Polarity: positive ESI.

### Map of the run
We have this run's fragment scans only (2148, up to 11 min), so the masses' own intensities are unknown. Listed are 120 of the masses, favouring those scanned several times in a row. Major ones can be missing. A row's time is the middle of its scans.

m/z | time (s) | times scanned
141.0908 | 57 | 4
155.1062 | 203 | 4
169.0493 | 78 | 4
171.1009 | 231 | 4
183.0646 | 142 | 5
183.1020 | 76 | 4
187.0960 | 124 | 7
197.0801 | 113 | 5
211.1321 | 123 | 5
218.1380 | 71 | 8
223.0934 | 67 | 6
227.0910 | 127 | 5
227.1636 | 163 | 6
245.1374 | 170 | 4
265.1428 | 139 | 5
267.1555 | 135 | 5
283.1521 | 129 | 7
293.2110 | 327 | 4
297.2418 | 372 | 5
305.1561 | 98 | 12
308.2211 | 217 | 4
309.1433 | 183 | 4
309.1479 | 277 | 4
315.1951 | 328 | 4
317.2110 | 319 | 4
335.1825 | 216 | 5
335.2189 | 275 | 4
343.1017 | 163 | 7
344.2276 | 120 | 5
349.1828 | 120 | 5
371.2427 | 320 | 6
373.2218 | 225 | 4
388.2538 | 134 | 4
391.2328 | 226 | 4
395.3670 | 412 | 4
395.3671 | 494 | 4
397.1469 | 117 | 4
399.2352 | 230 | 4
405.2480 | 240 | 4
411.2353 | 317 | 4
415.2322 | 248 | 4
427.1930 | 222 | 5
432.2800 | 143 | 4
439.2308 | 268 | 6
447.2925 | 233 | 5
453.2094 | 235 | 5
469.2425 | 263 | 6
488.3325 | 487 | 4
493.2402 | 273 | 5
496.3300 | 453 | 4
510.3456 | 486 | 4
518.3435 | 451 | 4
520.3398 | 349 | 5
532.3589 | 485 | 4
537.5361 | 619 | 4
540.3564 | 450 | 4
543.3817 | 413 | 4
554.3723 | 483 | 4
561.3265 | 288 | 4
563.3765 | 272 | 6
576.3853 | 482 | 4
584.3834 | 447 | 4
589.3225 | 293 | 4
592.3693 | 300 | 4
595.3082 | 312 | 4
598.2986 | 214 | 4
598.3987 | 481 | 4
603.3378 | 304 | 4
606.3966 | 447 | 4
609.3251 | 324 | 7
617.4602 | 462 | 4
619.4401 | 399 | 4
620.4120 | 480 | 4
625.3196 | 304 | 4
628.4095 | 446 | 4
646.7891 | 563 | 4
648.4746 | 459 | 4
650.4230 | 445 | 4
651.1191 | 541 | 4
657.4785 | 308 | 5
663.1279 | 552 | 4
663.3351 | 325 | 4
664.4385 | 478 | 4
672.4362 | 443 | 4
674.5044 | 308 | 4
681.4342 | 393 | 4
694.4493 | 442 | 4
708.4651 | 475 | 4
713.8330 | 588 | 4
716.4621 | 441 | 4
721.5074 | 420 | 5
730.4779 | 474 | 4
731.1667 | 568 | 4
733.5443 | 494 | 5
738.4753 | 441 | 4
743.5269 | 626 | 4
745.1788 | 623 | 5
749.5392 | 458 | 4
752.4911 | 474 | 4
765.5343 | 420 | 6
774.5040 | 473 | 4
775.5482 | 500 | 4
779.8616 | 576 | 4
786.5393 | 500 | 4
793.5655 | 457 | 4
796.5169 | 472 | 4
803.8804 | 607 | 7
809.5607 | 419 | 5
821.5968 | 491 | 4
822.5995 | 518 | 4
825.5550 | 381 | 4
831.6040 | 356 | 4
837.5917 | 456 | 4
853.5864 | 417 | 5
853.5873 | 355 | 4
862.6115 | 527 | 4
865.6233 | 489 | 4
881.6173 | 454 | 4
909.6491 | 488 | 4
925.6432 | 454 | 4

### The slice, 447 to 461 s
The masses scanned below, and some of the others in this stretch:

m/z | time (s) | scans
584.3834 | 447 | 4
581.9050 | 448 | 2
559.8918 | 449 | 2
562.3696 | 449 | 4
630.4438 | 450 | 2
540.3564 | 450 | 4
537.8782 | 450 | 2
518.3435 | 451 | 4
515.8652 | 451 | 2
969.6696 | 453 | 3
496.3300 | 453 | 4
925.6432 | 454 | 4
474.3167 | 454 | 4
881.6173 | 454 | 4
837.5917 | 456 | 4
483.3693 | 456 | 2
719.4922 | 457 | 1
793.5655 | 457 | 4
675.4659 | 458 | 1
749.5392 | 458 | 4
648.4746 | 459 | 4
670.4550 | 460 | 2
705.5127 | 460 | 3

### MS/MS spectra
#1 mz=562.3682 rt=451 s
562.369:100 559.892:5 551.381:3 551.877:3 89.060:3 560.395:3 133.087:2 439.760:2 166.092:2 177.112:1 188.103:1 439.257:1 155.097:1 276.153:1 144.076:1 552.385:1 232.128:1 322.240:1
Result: Fragments with one fitting formula: 144.076 C5H10N3O2+, 89.060 C4H9O2+.

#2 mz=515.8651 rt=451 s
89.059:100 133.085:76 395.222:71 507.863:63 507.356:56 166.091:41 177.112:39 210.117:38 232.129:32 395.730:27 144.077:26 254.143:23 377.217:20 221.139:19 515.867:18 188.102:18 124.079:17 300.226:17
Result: Fragments with one fitting formula: 89.059 C4H9O2+.

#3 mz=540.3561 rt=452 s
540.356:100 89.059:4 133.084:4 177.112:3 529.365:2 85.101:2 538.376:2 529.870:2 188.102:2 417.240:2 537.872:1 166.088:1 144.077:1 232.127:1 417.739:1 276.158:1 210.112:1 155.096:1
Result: Fragments with one fitting formula: 89.059 C4H9O2+, 85.101 C6H13+.

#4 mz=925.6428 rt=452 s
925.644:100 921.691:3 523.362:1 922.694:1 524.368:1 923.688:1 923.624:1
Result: Ion formula probably C46H94NaO16+. This ion alone may not settle the call.

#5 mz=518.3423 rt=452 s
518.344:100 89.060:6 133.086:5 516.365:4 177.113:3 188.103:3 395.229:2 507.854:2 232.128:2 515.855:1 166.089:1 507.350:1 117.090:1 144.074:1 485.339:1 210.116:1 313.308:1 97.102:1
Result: Fragments with one fitting formula: 133.086 C6H13O3+, 89.060 C4H9O2+.

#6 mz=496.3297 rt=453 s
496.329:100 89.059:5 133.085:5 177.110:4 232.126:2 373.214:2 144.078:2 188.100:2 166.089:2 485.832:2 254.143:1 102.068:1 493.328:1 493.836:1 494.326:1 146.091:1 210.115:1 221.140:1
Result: Fragments with one fitting formula: 146.091 C5H12N3O2+, 89.059 C4H9O2+.

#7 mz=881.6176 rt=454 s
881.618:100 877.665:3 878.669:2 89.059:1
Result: Ion formula probably C44H90NaO15+. This ion alone may not settle the call.

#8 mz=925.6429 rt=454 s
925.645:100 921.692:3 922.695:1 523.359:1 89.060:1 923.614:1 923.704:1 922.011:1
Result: Ion formula probably C46H94NaO16+. This ion alone may not settle the call.

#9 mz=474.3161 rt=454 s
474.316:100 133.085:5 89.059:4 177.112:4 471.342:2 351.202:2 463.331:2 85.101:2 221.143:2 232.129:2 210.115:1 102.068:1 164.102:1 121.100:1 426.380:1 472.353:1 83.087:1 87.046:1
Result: Fragments with one fitting formula: 89.059 C4H9O2+, 85.101 C6H13+.

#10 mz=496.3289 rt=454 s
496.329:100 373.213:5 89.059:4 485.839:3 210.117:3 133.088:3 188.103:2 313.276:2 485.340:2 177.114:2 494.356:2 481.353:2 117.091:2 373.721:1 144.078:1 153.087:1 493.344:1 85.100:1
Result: Fragments with one fitting formula: 117.091 C6H13O2+, 89.059 C4H9O2+, 85.100 C6H13+.

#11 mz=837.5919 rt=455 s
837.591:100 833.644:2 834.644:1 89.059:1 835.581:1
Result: Ion formula probably C42H86NaO14+. This ion alone may not settle the call.

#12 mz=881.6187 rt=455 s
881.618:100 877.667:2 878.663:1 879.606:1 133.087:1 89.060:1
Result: Ion formula probably C44H90NaO15+. This ion alone may not settle the call.

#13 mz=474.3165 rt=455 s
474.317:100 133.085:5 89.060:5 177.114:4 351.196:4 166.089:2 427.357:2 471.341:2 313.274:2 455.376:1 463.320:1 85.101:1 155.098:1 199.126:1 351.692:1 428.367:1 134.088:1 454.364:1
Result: Fragments with one fitting formula: 89.060 C4H9O2+, 85.101 C6H13+.

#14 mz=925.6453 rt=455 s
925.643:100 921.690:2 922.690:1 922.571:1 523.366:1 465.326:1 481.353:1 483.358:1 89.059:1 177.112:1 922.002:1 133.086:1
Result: Ion formula probably C46H94NaO16+. This ion alone may not settle the call.

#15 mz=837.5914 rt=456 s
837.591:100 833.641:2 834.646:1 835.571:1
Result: Ion formula probably C42H86NaO14+. This ion alone may not settle the call.

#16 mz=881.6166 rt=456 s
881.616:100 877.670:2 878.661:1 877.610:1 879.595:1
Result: Ion formula probably C44H90NaO15+. This ion alone may not settle the call.

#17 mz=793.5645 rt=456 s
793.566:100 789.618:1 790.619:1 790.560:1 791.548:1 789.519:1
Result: Ion formula probably C40H82NaO13+. This ion alone may not settle the call.

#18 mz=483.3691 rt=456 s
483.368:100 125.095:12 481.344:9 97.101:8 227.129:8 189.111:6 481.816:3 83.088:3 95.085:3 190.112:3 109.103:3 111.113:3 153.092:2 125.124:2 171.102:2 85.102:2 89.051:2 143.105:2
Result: Ion formula probably C28H51O6+. This scan alone may not settle the call.

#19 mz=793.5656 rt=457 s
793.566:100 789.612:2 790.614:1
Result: Ion formula probably C40H82NaO13+. This ion alone may not settle the call.

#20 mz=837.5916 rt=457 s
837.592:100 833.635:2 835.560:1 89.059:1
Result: Ion formula probably C42H86NaO14+. This ion alone may not settle the call.

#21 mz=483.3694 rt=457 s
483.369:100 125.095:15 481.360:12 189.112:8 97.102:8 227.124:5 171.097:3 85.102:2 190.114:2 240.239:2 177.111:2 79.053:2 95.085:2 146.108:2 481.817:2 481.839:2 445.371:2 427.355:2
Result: Ion formula probably C28H51O6+. This scan alone may not settle the call.

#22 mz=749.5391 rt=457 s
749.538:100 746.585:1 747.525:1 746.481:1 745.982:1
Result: Ion formula probably C38H78NaO12+. This ion alone may not settle the call.

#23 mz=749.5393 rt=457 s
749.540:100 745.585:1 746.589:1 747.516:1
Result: Ion formula probably C38H78NaO12+. This ion alone may not settle the call.

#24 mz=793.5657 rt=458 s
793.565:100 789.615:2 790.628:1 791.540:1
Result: Ion formula probably C40H82NaO13+. This ion alone may not settle the call.

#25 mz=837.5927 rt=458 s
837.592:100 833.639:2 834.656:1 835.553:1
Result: Ion formula probably C42H86NaO14+. This ion alone may not settle the call.

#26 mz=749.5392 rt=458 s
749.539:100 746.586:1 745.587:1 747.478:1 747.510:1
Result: Ion formula probably C38H78NaO12+. This ion alone may not settle the call.

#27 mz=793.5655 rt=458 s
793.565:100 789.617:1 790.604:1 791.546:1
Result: Ion formula probably C40H82NaO13+. This ion alone may not settle the call.

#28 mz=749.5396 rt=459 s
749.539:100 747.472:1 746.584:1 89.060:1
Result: Ion formula probably C38H78NaO12+. This ion alone may not settle the call.

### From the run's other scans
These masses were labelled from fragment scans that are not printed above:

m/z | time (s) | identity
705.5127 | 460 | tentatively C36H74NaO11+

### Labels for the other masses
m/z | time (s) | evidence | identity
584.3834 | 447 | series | probably an ethoxylated polymer, in a series 44.026 Da apart in neutral mass
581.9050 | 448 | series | probably an ethoxylated polymer, in a series 44.026 Da apart in neutral mass
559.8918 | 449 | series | probably an ethoxylated polymer, in a series 44.026 Da apart in neutral mass
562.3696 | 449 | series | probably an ethoxylated polymer, in a series 44.026 Da apart in neutral mass
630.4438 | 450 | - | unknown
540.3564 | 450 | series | probably an ethoxylated polymer, in a series 44.026 Da apart in neutral mass
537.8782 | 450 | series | probably an ethoxylated polymer, in a series 44.026 Da apart in neutral mass
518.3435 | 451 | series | probably an ethoxylated polymer, in a series 44.026 Da apart in neutral mass
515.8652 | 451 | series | probably an ethoxylated polymer, in a series 44.026 Da apart in neutral mass
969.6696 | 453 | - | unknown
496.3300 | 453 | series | probably an ethoxylated polymer, in a series 44.026 Da apart in neutral mass
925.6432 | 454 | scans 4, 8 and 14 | tentatively C46H94NaO16+
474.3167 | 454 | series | probably an ethoxylated polymer, in a series 44.026 Da apart in neutral mass
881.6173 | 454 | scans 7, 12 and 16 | tentatively C44H90NaO15+
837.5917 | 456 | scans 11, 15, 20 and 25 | tentatively C42H86NaO14+
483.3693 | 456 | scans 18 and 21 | tentatively C28H51O6+
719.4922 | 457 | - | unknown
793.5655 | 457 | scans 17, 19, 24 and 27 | tentatively C40H82NaO13+
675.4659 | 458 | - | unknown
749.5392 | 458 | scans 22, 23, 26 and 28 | tentatively C38H78NaO12+
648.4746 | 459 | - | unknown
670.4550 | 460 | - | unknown